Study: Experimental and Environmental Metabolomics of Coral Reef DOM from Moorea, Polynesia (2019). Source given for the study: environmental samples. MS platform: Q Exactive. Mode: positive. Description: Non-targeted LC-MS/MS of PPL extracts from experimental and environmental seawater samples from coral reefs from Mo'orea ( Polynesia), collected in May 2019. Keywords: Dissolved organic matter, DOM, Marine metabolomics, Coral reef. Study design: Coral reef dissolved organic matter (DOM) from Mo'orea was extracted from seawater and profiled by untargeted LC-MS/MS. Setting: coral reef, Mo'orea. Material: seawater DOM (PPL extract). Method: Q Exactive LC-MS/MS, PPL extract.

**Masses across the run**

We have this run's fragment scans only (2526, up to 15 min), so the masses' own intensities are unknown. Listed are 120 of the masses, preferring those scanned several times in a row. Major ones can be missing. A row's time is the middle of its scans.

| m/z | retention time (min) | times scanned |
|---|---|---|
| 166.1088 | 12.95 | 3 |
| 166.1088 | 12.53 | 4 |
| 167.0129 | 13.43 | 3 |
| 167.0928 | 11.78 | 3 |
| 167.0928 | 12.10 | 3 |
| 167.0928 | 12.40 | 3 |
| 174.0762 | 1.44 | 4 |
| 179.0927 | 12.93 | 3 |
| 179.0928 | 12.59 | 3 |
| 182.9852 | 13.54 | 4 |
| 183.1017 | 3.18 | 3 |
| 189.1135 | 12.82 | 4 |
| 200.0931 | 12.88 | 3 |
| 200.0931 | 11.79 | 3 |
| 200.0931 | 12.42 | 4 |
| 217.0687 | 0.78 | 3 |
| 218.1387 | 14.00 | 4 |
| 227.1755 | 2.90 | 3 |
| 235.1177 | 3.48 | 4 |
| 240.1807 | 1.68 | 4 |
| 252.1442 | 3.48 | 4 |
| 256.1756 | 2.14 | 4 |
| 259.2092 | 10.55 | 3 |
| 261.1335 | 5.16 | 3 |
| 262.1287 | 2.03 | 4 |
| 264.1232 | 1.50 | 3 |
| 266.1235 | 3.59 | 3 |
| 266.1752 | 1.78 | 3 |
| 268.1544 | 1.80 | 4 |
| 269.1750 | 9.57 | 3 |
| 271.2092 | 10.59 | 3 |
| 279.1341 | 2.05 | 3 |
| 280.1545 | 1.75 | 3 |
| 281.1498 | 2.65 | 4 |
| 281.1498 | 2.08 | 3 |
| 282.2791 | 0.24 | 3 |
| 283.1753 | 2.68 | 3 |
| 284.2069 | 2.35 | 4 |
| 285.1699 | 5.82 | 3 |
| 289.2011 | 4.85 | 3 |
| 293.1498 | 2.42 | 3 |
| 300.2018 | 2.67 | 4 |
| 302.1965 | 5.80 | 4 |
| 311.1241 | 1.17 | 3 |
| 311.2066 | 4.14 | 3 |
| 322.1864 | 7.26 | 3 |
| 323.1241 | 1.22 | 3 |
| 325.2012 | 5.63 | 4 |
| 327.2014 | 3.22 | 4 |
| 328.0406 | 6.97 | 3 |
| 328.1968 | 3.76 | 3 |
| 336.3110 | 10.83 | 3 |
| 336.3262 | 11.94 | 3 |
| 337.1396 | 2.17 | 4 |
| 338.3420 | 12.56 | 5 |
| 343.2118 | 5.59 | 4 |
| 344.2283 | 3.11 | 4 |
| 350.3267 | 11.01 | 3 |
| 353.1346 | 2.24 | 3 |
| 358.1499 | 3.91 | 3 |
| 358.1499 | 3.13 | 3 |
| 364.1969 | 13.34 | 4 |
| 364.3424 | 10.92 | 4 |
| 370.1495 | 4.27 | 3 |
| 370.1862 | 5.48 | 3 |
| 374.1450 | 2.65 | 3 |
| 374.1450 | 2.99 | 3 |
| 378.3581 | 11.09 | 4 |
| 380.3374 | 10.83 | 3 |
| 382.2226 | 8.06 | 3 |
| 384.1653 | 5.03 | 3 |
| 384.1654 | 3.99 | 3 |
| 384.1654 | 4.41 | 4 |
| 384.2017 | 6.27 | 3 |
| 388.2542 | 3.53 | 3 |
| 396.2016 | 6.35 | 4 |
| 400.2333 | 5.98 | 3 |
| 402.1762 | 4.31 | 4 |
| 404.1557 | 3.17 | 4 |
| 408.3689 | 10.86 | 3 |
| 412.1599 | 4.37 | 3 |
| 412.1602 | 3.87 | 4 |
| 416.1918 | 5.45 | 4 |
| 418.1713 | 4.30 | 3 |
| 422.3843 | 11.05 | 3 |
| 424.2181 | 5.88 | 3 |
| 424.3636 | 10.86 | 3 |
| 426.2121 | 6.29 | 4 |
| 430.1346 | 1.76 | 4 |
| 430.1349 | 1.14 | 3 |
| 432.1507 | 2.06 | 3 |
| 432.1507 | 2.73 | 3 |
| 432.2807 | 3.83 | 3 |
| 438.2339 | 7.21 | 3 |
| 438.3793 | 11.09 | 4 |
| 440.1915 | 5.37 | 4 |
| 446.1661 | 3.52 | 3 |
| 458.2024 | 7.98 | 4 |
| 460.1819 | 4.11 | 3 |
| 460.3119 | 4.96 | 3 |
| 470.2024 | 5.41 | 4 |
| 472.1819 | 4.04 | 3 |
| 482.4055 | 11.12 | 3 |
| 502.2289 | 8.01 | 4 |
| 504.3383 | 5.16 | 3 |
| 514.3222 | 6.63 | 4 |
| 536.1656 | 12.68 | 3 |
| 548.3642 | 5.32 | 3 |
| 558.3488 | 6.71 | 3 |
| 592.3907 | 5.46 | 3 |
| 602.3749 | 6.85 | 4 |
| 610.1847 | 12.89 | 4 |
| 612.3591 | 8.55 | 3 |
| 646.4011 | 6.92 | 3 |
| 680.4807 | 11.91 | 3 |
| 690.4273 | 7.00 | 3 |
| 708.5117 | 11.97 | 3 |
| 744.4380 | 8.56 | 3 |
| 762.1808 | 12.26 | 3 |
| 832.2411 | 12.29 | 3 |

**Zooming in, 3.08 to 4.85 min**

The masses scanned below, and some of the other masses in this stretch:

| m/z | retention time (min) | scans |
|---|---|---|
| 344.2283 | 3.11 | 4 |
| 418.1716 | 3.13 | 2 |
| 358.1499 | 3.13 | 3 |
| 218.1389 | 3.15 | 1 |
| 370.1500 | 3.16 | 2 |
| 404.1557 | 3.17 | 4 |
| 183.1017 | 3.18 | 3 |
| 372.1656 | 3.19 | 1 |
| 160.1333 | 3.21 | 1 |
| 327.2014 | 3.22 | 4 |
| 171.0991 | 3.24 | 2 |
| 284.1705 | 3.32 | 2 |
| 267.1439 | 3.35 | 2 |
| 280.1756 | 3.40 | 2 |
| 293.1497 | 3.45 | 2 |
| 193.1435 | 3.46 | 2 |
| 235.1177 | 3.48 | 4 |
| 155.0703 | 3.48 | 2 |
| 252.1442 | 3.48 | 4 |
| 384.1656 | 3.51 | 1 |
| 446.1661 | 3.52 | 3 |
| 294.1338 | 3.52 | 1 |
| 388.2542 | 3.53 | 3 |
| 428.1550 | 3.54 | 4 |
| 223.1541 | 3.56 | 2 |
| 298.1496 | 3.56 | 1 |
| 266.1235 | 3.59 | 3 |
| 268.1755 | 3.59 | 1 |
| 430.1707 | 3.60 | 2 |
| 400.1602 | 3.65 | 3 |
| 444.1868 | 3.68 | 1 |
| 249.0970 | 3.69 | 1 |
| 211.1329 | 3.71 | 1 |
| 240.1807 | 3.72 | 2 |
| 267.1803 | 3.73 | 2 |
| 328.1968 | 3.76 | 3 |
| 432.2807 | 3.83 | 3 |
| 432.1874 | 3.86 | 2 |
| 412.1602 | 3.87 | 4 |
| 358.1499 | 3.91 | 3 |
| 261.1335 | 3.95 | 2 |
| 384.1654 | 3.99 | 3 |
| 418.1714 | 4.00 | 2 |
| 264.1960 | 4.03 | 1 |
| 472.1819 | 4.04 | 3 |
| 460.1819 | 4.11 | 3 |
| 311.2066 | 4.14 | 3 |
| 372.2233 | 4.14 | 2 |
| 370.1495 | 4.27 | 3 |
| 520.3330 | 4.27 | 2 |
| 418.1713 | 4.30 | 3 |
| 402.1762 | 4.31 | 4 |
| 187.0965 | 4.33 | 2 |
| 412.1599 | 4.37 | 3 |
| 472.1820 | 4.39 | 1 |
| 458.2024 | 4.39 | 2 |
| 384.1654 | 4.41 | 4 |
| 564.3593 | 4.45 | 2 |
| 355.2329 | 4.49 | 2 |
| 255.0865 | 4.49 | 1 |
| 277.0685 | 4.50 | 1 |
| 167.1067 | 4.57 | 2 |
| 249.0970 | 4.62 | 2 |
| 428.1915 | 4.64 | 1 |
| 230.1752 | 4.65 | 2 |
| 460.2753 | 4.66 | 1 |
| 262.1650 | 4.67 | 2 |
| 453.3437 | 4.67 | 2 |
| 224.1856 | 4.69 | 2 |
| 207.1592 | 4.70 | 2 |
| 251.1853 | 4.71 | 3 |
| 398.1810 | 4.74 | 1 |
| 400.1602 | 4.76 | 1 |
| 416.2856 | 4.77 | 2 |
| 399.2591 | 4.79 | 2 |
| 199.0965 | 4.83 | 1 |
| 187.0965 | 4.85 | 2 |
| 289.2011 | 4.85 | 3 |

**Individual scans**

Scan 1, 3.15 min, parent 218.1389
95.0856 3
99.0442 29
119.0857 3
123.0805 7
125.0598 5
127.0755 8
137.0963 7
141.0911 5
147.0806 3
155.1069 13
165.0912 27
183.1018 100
Likely formula C10H16O4 ([M+NH4]+, ion C10H20NO4+).
Annotated peaks: 99.0442 C5H7O2+ (C5H13NO2 lost); 123.0805 C8H11O+; 125.0598 C7H9O2+; 127.0755 C7H11O2+ (C3H9NO2 lost); 137.0963 C9H13O+; 141.0911 C8H13O2+ (C2H7NO2 lost); 155.1069 C9H15O2+ (CH5NO2 lost); 165.0912 C10H13O2+ (2 H2O + NH3 lost); 183.1018 C10H15O3+ (H2O + NH3 lost)
Ranked candidates for C10H16O4 [M+NH4]+: 6,9-dioxo-decanoic acid, CC(=O)CCC(=O)CCCCC(=O)O (0.12); something else (0.88)

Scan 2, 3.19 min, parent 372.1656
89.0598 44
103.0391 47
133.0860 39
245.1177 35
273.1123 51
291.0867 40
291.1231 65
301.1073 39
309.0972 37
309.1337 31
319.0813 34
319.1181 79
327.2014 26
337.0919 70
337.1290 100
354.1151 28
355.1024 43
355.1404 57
Likely formula C17H22O8 ([M+NH4]+, ion C17H26NO8+).
Annotated peaks: 89.0598 C4H9O2+; 103.0391 C4H7O3+; 133.0860 C6H13O3+; 245.1177 C15H17O3+; 273.1123 C16H17O4+; 291.0867 C15H15O6+; 291.1231 C16H19O5+; 301.1073 C17H17O5+; 309.0972 C15H17O7+; 309.1337 C16H21O6+ (CH5NO2 lost); 319.1181 C17H19O6+ (2 H2O + NH3 lost); 337.1290 C17H21O7+ (H2O + NH3 lost)

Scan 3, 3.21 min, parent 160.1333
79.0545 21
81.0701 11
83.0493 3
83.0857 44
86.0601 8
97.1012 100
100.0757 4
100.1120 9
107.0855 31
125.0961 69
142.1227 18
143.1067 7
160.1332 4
The ion is C8H18NO2+.
Annotated peaks: 79.0545 C6H7+; 81.0701 C6H9+; 83.0857 C6H11+ (C2H7NO2 lost); 86.0601 C4H8NO+ (C4H10O lost); 97.1012 C7H13+ (CH5NO2 lost); 100.1120 C6H14N+ (C2H4O2 lost); 107.0855 C8H11+ (2 H2O + NH3 lost); 125.0961 C8H13O+ (H2O + NH3 lost); 142.1227 C8H16NO+ (H2O lost); 143.1067 C8H15O2+ (NH3 lost); 160.1332 precursor

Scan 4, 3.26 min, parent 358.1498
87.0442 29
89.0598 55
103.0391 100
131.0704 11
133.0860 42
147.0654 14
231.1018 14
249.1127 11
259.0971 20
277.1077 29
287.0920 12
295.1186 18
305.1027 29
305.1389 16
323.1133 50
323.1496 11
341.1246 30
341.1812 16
The ion is C16H24NO8+.
Annotated peaks: 87.0442 C4H7O2+; 89.0598 C4H9O2+; 103.0391 C4H7O3+; 131.0704 C6H11O3+; 133.0860 C6H13O3+; 147.0654 C6H11O4+; 231.1018 C14H15O3+; 249.1127 C14H17O4+ (C2H7NO4 lost); 259.0971 C15H15O4+; 277.1077 C15H17O5+; 287.0920 C16H15O5+; 295.1186 C15H19O6+ (CH5NO2 lost); 305.1027 C16H17O6+ (2 H2O + NH3 lost); 323.1133 C16H19O7+ (H2O + NH3 lost)

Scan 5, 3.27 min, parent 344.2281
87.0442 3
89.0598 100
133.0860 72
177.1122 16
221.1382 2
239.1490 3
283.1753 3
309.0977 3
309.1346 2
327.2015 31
[M+NH4]+ of C14H30O8: heptaethylene glycol, OCCOCCOCCOCCOCCOCCOCCO. Likely class: Organooxygen compounds.
Annotated peaks: 89.0598 C4H9O2+ (piece *CCOCCO); 133.0860 C6H13O3+ (piece *CCOCCOCCO); 177.1122 C8H17O4+ (piece *CCOCCOCCOCCO); 327.2015 C14H31O8+ (NH3 lost)
Ranked candidates for C14H30O8 [M+NH4]+: heptaethylene glycol, OCCOCCOCCOCCOCCOCCOCCO (0.96); something else (0.04)

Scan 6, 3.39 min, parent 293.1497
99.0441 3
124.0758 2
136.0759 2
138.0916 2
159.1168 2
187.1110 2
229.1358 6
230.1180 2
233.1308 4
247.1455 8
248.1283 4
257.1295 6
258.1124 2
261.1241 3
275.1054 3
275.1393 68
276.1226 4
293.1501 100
The ion is C15H21N2O4+.
Annotated peaks: 99.0441 C5H7O2+ (C10H14N2O2 lost); 248.1283 C14H18NO3+ (CH3NO lost); 257.1295 C15H17N2O2+ (2 H2O lost); 261.1241 C14H17N2O3+ (CH4O lost); 275.1393 C15H19N2O3+ (H2O lost); 276.1226 C15H18NO4+ (NH3 lost); 293.1501 precursor

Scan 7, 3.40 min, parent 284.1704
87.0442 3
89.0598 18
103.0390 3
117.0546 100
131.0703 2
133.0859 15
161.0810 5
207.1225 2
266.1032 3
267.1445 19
[M+NH4]+ of C11H22O7; best candidate, uncertain: COC(=O)COCCOCCOCCOCCO. Likely class: Carboxylic acids and derivatives.
Annotated peaks: 89.0598 C4H9O2+ (C7H17NO5 lost); 117.0546 C5H9O3+; 133.0859 C6H13O3+ (C5H13NO4 lost); 267.1445 C11H23O7+ (NH3 lost)
Ranked candidates for C11H22O7 [M+NH4]+: COC(=O)COCCOCCOCCOCCO (0.69); something else (0.31)

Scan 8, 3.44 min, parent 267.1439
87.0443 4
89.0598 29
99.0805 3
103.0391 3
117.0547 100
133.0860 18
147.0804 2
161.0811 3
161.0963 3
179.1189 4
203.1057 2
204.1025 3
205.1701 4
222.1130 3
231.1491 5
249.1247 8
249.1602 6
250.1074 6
Appears at about the same time as scan 7, and the two masses fit one molecule, C11H22O7, as [M+NH4]+ there and [M+H]+ here. That would make the ion C11H23O7+.
Annotated peaks: 87.0443 C4H7O2+ (C7H16O5 lost); 89.0598 C4H9O2+ (C7H14O5 lost); 117.0547 C5H9O3+ (C6H14O4 lost); 133.0860 C6H13O3+ (C5H10O4 lost)
Ranked candidates for C11H22O7 [M+H]+: COC(=O)COCCOCCOCCOCCO (0.22); something else (0.78)

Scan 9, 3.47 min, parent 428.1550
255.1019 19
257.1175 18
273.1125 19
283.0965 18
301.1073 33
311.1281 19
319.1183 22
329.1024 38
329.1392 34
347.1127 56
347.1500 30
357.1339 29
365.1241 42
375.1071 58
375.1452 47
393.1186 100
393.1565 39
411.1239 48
Likely formula C19H22O10 ([M+NH4]+, ion C19H26NO10+).
Annotated peaks: 255.1019 C16H15O3+; 257.1175 C16H17O3+ (C3H9NO7 lost); 273.1125 C16H17O4+ (C3H9NO6 lost); 283.0965 C17H15O4+; 301.1073 C17H17O5+; 319.1183 C17H19O6+ (C2H7NO4 lost); 329.1024 C18H17O6+; 347.1127 C18H19O7+; 365.1241 C18H21O8+ (CH5NO2 lost); 375.1071 C19H19O8+ (2 H2O + NH3 lost); 393.1186 C19H21O9+ (H2O + NH3 lost)

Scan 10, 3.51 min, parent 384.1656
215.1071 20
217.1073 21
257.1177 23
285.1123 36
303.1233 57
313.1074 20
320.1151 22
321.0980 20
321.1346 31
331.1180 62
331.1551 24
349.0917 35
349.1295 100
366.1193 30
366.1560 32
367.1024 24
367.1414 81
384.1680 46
The ion is C18H26NO8+.
Annotated peaks: 215.1071 C14H15O2+ (C4H11NO6 lost); 217.1073 C10H17O5+ (C8H9NO3 lost); 257.1177 C16H17O3+; 285.1123 C17H17O4+; 303.1233 C17H19O5+; 313.1074 C18H17O5+; 321.0980 C16H17O7+; 321.1346 C17H21O6+ (CH5NO2 lost); 331.1180 C18H19O6+ (2 H2O + NH3 lost); 349.1295 C18H21O7+ (H2O + NH3 lost); 366.1560 C18H24NO7+ (H2O lost); 384.1680 precursor

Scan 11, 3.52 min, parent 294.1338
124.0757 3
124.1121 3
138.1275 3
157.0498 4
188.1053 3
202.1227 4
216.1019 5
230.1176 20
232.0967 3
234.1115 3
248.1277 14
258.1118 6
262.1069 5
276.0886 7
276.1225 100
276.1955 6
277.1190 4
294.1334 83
Likely formula C15H19NO5 ([M+H]+, ion C15H20NO5+).
Annotated peaks: 157.0498 C7H9O4+ (C8H11NO lost); 216.1019 C13H14NO2+ (C2H6O3 lost); 230.1176 C14H16NO2+ (CH2O2 + H2O lost); 248.1277 C14H18NO3+ (CH2O2 lost); 258.1118 C15H16NO3+ (2 H2O lost); 262.1069 C14H16NO4+ (CH4O lost); 276.1225 C15H18NO4+ (H2O lost); 294.1334 precursor

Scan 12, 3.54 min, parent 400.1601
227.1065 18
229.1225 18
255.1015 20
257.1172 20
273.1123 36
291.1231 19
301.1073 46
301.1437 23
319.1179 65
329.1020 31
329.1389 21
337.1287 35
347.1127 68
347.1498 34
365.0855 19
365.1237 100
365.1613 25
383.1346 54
The ion is C18H26NO9+.
Annotated peaks: 227.1065 C15H15O2+; 229.1225 C15H17O2+ (C3H9NO7 lost); 255.1015 C16H15O3+; 257.1172 C16H17O3+; 273.1123 C16H17O4+; 291.1231 C16H19O5+ (C2H7NO4 lost); 301.1073 C17H17O5+; 319.1179 C17H19O6+; 329.1020 C18H17O6+; 337.1287 C17H21O7+ (CH5NO2 lost); 347.1127 C18H19O7+ (2 H2O + NH3 lost); 365.1237 C18H21O8+ (H2O + NH3 lost); 383.1346 C18H23O9+ (NH3 lost)

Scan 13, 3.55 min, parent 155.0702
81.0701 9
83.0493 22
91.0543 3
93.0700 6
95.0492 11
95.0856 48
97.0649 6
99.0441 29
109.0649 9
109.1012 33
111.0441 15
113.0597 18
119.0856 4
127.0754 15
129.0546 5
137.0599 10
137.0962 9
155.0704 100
The ion is C8H11O3+. May be an in-source fragment.
Annotated peaks: 81.0701 C6H9+ (C2H2O3 lost); 83.0493 C5H7O+ (C3H4O2 lost); 91.0543 C7H7+ (CH2O2 + H2O lost); 93.0700 C7H9+ (CH2O3 lost); 95.0492 C6H7O+ (C2H4O2 lost); 97.0649 C6H9O+ (C2H2O2 lost); 99.0441 C5H7O2+ (C3H4O lost); 109.0649 C7H9O+ (CH2O2 lost); 111.0441 C6H7O2+ (C2H4O lost); 113.0597 C6H9O2+ (C2H2O lost); 127.0754 C7H11O2+ (CO lost); 129.0546 C6H9O3+ (C2H2 lost); 137.0599 C8H9O2+ (H2O lost); 155.0704 precursor

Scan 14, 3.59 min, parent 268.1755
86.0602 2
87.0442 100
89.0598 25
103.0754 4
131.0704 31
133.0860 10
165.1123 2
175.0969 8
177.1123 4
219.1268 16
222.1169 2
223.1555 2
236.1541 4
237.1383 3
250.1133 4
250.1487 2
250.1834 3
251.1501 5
Likely formula C11H22O6 ([M+NH4]+, ion C11H26NO6+).
Annotated peaks: 87.0442 C4H7O2+; 89.0598 C4H9O2+ (C7H17NO4 lost); 131.0704 C6H11O3+; 133.0860 C6H13O3+ (C5H13NO3 lost); 175.0969 C8H15O4+; 177.1123 C8H17O4+ (C3H9NO2 lost); 251.1501 C11H23O6+ (NH3 lost)
Ranked candidates for C11H22O6 [M+NH4]+: methyl 3-[2-[2-(2-methoxyethoxy)ethoxy]ethoxy]propanoate, COCCOCCOCCOCCC(=O)OC (0.12); something else (0.88)

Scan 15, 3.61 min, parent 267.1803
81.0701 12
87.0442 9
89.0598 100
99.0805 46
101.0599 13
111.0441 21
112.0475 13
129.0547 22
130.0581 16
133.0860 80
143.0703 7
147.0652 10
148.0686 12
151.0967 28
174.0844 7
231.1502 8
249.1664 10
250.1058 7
Likely formula C12H26O6 ([M+H]+, ion C12H27O6+).
Annotated peaks: 81.0701 C6H9+; 87.0442 C4H7O2+; 89.0598 C4H9O2+ (C8H18O4 lost); 99.0805 C6H11O+; 101.0599 C5H9O2+; 111.0441 C6H7O2+; 129.0547 C6H9O3+; 133.0860 C6H13O3+ (C6H14O3 lost); 143.0703 C7H11O3+; 151.0967 C6H15O4+ (C6H12O2 lost)

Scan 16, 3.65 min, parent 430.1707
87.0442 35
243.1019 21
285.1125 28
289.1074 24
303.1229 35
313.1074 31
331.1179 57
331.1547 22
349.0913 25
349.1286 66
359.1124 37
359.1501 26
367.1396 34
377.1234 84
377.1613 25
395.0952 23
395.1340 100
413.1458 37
Likely formula C19H24O10 ([M+NH4]+, ion C19H28NO10+).
Annotated peaks: 87.0442 C4H7O2+; 285.1125 C17H17O4+; 289.1074 C16H17O5+; 303.1229 C17H19O5+; 313.1074 C18H17O5+; 331.1179 C18H19O6+; 349.0913 C17H17O8+; 349.1286 C18H21O7+; 359.1124 C19H19O7+; 367.1396 C18H23O8+ (CH5NO2 lost); 377.1234 C19H21O8+ (2 H2O + NH3 lost); 395.1340 C19H23O9+ (H2O + NH3 lost); 413.1458 C19H25O10+ (NH3 lost)

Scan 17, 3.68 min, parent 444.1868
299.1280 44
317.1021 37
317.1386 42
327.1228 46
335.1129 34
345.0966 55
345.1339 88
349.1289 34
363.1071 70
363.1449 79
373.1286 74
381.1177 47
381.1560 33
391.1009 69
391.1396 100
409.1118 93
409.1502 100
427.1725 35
Likely formula C20H26O10 ([M+NH4]+, ion C20H30NO10+).
Annotated peaks: 299.1280 C18H19O4+; 317.1021 C17H17O6+; 317.1386 C18H21O5+; 327.1228 C19H19O5+; 335.1129 C17H19O7+; 345.0966 C18H17O7+; 345.1339 C19H21O6+; 349.1289 C18H21O7+; 363.1071 C18H19O8+; 363.1449 C19H23O7+; 373.1286 C20H21O7+; 381.1177 C18H21O9+; 391.1396 C20H23O8+ (2 H2O + NH3 lost); 409.1502 C20H25O9+ (H2O + NH3 lost)

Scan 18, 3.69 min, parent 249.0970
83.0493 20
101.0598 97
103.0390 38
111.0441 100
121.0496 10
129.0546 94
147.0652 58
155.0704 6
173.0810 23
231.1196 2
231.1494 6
Likely formula C10H16O7 ([M+H]+, ion C10H17O7+).
Annotated peaks: 83.0493 C5H7O+ (C5H10O6 lost); 101.0598 C5H9O2+ (C5H8O5 lost); 103.0390 C4H7O3+ (C6H10O4 lost); 111.0441 C6H7O2+ (C4H10O5 lost); 121.0496 C4H9O4+ (C6H8O3 lost); 129.0546 C6H9O3+ (C4H8O4 lost); 147.0652 C6H11O4+ (C4H6O3 lost); 155.0704 C8H11O3+ (C2H6O4 lost); 173.0810 C8H13O4+ (C2H4O3 lost)
Ranked candidates for C10H16O7 [M+H]+: 6-[2-(carboxymethoxy)ethoxy]-6-oxohexanoic acid, O=C(O)CCCCC(=O)OCCOCC(=O)O (in silico) (0.18); something else (0.82)

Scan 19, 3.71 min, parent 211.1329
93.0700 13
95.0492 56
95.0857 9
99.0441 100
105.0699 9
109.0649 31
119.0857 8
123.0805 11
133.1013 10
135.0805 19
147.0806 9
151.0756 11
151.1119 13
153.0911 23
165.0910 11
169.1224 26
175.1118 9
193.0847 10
The ion is C12H19O3+.
Annotated peaks: 93.0700 C7H9+ (C5H10O3 lost); 95.0492 C6H7O+ (C6H12O2 lost); 95.0857 C7H11+ (C5H8O3 lost); 99.0441 C5H7O2+ (C7H12O lost); 105.0699 C8H9+ (C4H10O3 lost); 109.0649 C7H9O+ (C5H10O2 lost); 119.0857 C9H11+ (C3H8O3 lost); 123.0805 C8H11O+ (C4H8O2 lost); 133.1013 C10H13+ (C2H6O3 lost); 135.0805 C9H11O+ (C3H8O2 lost); 147.0806 C10H11O+; 151.0756 C9H11O2+ (C3H8O lost); 151.1119 C10H15O+ (C2H4O2 lost); 153.0911 C9H13O2+ (C3H6O lost); 165.0910 C10H13O2+ (C2H6O lost); 169.1224 C10H17O2+ (C2H2O lost); 175.1118 C12H15O+ (2 H2O lost)

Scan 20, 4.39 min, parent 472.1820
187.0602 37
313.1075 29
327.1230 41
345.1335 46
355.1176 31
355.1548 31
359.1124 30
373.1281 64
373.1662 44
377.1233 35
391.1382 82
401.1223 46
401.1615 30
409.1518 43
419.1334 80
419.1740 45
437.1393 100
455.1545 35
Likely formula C21H26O11 ([M+NH4]+, ion C21H30NO11+).
Annotated peaks: 187.0602 C8H11O5+; 313.1075 C18H17O5+; 327.1230 C19H19O5+; 345.1335 C19H21O6+; 355.1176 C20H19O6+; 359.1124 C19H19O7+; 373.1281 C20H21O7+; 377.1233 C19H21O8+; 391.1382 C20H23O8+; 401.1223 C21H21O8+; 419.1334 C21H23O9+ (2 H2O + NH3 lost); 455.1545 C21H27O11+ (NH3 lost)

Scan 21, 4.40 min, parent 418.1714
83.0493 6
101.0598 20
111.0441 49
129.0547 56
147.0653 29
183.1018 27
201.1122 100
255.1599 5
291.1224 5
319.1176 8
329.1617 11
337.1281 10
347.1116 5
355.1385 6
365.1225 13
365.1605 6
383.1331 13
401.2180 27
Likely formula C18H24O10 ([M+NH4]+, ion C18H28NO10+). A better scan would help confirm this.
Annotated peaks: 83.0493 C5H7O+; 101.0598 C5H9O2+; 111.0441 C6H7O2+; 129.0547 C6H9O3+; 147.0653 C6H11O4+; 183.1018 C10H15O3+; 201.1122 C10H17O4+; 255.1599 C14H23O4+ (C4H5NO6 lost); 291.1224 C16H19O5+; 319.1176 C17H19O6+; 337.1281 C17H21O7+; 355.1385 C17H23O8+ (CH5NO2 lost); 365.1225 C18H21O8+ (2 H2O + NH3 lost); 383.1331 C18H23O9+ (H2O + NH3 lost)

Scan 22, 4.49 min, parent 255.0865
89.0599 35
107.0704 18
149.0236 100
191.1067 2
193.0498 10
[M+H]+ of C12H14O6; best candidate, uncertain: 2-[2-(2-hydroxyethoxy)ethoxycarbonyl]benzoic acid, O=C(O)c1ccccc1C(=O)OCCOCCO. Likely class: Benzene and substituted derivatives.
Annotated peaks: 89.0599 C4H9O2+ (C8H6O4 lost); 107.0704 C4H11O3+ (C8H4O3 lost); 149.0236 C8H5O3+ (C4H10O3 lost); 193.0498 C10H9O4+ (C2H6O2 lost)
Ranked candidates for C12H14O6 [M+H]+: 2-[2-(2-hydroxyethoxy)ethoxycarbonyl]benzoic acid, O=C(O)c1ccccc1C(=O)OCCOCCO (0.57); bis(2-hydroxyethyl) benzene-1,2-dicarboxylate, O=C(OCCO)c1ccccc1C(=O)OCCO (0.05); something else (0.38)

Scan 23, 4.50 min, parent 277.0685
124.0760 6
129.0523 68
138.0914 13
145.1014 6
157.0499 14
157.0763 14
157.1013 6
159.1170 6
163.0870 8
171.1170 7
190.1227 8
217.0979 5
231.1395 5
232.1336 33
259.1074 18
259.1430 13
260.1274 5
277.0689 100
Comes out with scan 22, and the two masses fit one molecule, C12H14O6, as [M+H]+ there and [M+Na]+ here. So this ion is probably C12H14NaO6+.

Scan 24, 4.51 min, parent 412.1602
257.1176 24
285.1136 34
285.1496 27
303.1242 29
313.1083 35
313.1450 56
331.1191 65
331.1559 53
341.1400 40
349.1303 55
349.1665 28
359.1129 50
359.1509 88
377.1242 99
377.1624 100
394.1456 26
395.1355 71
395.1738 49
Likely formula C19H22O9 ([M+NH4]+, ion C19H26NO9+).

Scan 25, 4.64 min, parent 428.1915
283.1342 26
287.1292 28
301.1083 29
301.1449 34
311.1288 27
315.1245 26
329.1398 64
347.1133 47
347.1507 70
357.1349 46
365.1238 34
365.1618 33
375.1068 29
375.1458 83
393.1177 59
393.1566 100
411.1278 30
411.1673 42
Likely formula C20H26O9 ([M+NH4]+, ion C20H30NO9+).

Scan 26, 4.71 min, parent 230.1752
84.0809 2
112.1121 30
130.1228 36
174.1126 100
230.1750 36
[M+H]+ of C12H23NO3, probably Icaridin, CCC(C)OC(=O)N1CCCCC1CCO. Likely class: Piperidines.
Annotated peaks: 112.1121 C7H14N+ (C5H10O3 lost); 130.1228 C7H16NO+ (piece *N1CCCCC1CCO); 174.1126 C8H16NO3+ (piece *OC(=O)N1CCCCC1CCO); 230.1750 precursor
Ranked candidates for C12H23NO3 [M+H]+: Icaridin, CCC(C)OC(=O)N1CCCCC1CCO (0.81); something else (0.19)

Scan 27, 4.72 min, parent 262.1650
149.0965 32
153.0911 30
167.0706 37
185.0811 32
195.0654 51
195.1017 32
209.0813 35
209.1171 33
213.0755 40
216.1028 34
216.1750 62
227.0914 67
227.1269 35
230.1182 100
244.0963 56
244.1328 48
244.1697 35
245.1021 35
The ion is C12H24NO5+. A better scan would help confirm this.

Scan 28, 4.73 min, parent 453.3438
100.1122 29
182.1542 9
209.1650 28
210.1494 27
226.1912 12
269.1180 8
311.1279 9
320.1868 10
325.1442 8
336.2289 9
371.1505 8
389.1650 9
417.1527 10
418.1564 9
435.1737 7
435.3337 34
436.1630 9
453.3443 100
Ion formula probably C24H45N4O4+.
Annotated peaks: 100.1122 C6H14N+; 182.1542 C11H20NO+; 209.1650 C12H21N2O+; 210.1494 C12H20NO2+; 226.1912 C12H24N3O+; 336.2289 C18H30N3O3+ (C6H15NO lost); 435.3337 C24H43N4O3+ (H2O lost); 453.3443 precursor

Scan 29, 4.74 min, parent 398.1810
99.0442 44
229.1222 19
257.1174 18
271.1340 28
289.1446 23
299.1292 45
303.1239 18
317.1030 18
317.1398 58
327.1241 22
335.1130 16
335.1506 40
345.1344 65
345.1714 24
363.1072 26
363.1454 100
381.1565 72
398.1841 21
Likely formula C19H24O8 ([M+NH4]+, ion C19H28NO8+).

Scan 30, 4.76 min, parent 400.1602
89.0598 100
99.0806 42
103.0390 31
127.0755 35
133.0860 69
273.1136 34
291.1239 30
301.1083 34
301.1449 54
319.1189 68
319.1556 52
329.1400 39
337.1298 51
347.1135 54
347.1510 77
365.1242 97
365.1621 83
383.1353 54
Likely formula C18H22O9 ([M+NH4]+, ion C18H26NO9+).
Annotated peaks: 89.0598 C4H9O2+; 99.0806 C6H11O+; 103.0390 C4H7O3+; 127.0755 C7H11O2+; 133.0860 C6H13O3+; 291.1239 C16H19O5+ (C2H7NO4 lost); 301.1083 C17H17O5+; 319.1189 C17H19O6+; 347.1135 C18H19O7+ (2 H2O + NH3 lost); 365.1242 C18H21O8+ (H2O + NH3 lost)

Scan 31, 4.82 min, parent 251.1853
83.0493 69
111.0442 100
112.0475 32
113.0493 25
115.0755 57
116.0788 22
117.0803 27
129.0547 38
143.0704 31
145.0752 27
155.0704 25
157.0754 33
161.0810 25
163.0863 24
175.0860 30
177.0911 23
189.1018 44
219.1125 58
Likely formula C12H26O5 ([M+H]+, ion C12H27O5+). Much of the strong signal is not assigned to this ion.

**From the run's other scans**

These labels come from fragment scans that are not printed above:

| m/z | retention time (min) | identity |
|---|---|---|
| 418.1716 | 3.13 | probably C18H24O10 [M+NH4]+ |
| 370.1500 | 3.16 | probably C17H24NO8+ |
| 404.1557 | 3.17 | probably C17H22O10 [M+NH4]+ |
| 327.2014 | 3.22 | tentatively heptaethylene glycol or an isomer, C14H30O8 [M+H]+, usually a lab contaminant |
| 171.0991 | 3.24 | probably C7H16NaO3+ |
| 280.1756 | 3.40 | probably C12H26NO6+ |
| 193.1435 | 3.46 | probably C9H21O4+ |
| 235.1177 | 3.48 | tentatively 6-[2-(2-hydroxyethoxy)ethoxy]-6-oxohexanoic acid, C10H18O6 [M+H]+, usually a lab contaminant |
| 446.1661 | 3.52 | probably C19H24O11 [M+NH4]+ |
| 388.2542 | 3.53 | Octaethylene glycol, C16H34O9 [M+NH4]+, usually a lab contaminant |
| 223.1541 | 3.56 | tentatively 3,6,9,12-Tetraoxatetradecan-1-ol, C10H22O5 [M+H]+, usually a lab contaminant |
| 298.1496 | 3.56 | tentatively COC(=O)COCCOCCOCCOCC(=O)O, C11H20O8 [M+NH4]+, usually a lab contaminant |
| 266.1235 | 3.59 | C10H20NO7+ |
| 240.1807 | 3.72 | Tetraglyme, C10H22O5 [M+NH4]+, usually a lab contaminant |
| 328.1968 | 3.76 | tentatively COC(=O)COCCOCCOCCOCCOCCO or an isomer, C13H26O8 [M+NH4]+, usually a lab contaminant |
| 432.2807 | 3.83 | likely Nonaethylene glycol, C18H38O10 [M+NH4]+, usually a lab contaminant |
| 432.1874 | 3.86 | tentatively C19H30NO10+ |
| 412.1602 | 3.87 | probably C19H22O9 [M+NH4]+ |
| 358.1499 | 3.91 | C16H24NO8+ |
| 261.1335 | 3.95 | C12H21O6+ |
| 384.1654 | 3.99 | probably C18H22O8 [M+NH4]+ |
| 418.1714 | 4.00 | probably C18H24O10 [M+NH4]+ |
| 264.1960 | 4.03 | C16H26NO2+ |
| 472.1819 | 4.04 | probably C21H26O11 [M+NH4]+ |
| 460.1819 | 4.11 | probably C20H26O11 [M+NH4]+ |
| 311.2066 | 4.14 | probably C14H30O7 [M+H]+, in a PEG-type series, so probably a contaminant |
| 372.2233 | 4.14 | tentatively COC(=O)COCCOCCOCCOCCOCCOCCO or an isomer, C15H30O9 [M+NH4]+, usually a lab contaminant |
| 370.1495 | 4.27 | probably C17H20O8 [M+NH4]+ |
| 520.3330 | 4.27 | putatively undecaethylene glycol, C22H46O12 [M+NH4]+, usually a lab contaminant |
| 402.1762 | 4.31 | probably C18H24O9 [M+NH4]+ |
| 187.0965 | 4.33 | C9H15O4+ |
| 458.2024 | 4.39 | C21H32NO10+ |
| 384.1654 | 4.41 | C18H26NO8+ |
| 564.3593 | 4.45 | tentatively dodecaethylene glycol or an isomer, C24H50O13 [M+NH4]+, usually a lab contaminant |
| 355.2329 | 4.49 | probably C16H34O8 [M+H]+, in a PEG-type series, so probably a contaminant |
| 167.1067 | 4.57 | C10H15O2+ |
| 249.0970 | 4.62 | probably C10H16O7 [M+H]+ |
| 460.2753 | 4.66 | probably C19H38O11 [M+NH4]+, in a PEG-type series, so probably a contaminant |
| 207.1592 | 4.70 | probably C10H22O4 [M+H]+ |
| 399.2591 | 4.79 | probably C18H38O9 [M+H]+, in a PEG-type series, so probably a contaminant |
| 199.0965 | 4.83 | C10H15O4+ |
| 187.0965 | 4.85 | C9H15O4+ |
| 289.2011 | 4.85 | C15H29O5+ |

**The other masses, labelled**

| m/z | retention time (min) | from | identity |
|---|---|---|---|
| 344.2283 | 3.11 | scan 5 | heptaethylene glycol, C14H30O8 [M+NH4]+, usually a lab contaminant |
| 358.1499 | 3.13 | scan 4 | C16H24NO8+ |
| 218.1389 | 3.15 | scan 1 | probably C10H16O4 [M+NH4]+ |
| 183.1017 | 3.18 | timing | probably [M+H-H2O]+ of the molecule that gives 218.1389 (C10H16O4) |
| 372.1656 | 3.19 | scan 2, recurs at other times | probably C17H22O8 [M+NH4]+ (perhaps background, or a peak's tail) |
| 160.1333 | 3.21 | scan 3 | C8H18NO2+ |
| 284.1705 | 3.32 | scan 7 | tentatively COC(=O)COCCOCCOCCOCCO, C11H22O7 [M+NH4]+, usually a lab contaminant |
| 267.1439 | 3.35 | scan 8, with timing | probably [M+H]+ of the molecule that gives 284.1705 (tentatively COC(=O)COCCOCCOCCOCCO), usually a lab contaminant |
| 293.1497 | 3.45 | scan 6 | C15H21N2O4+ |
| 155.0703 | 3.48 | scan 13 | C8H11O3+ |
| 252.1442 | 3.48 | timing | probably [M+NH4]+ of the molecule that gives 235.1177 (C10H18O6), usually a lab contaminant |
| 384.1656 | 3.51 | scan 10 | C18H26NO8+ |
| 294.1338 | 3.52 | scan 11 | probably C15H19NO5 [M+H]+ |
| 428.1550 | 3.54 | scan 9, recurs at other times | probably C19H22O10 [M+NH4]+ (perhaps background, or a peak's tail) |
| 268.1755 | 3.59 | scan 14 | probably C11H22O6 [M+NH4]+ |
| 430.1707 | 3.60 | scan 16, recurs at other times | probably C19H24O10 [M+NH4]+ (perhaps background, or a peak's tail) |
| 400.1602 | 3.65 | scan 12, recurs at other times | C18H26NO9+ (perhaps background, or a peak's tail) |
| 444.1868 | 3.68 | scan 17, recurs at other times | probably C20H26O10 [M+NH4]+ (perhaps background, or a peak's tail) |
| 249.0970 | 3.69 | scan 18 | probably C10H16O7 [M+H]+ |
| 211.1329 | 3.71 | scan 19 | C12H19O3+ |
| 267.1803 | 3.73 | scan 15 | probably C12H26O6 [M+H]+, in a PEG-type series, so probably a contaminant |
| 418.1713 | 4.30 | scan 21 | probably C18H24O10 [M+NH4]+ |
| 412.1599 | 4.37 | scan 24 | probably C19H22O9 [M+NH4]+ |
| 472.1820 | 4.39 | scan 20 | probably C21H26O11 [M+NH4]+ |
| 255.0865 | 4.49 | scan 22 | tentatively 2-[2-(2-hydroxyethoxy)ethoxycarbonyl]benzoic acid, C12H14O6 [M+H]+, usually a lab contaminant |
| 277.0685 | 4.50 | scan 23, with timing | probably [M+Na]+ of the molecule that gives 255.0865 (C12H14O6), usually a lab contaminant |
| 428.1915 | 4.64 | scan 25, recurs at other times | probably C20H26O9 [M+NH4]+ (perhaps background, or a peak's tail) |
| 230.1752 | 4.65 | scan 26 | likely Icaridin, C12H23NO3 [M+H]+ |
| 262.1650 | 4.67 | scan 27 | probably C12H24NO5+ |
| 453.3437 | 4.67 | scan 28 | tentatively C24H45N4O4+ |
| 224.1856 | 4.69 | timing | probably [M+NH4]+ of the molecule that gives 207.1592 (C10H22O4) |
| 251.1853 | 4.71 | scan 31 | probably C12H26O5 [M+H]+ (the spectrum may be mixed) |
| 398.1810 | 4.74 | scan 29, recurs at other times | probably C19H24O8 [M+NH4]+ (perhaps background, or a peak's tail) |
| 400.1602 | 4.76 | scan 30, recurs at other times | probably C18H22O9 [M+NH4]+ (perhaps background, or a peak's tail) |
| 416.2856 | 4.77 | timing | probably [M+NH4]+ of the molecule that gives 399.2591 (C18H38O9), in a PEG-type series, so probably a contaminant |

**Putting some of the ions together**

- At 3.15 min, 2 masses probably come from one molecule, C10H16O4: 218.1389 [M+NH4]+ and 183.1017 [M+H-H2O]+.
- At 3.32 min, 2 masses probably come from one molecule, tentatively COC(=O)COCCOCCOCCOCCO (C11H22O7), usually a lab contaminant: 284.1705 [M+NH4]+ and 267.1439 [M+H]+.
- At 3.48 min, 2 masses probably come from one molecule, tentatively 6-[2-(2-hydroxyethoxy)ethoxy]-6-oxohexanoic acid (C10H18O6), usually a lab contaminant: 235.1177 [M+H]+ and 252.1442 [M+NH4]+.
- At 4.49 min, 2 masses probably come from one molecule, tentatively 2-[2-(2-hydroxyethoxy)ethoxycarbonyl]benzoic acid (C12H14O6), usually a lab contaminant: 255.0865 [M+H]+ and 277.0685 [M+Na]+.
- At 4.70 min, 2 masses probably come from one molecule, C10H22O4: 207.1592 [M+H]+ and 224.1856 [M+NH4]+.
- At 4.79 min, 2 masses probably come from one molecule, C18H38O9, in a PEG-type series, so probably a contaminant: 399.2591 [M+H]+ and 416.2856 [M+NH4]+.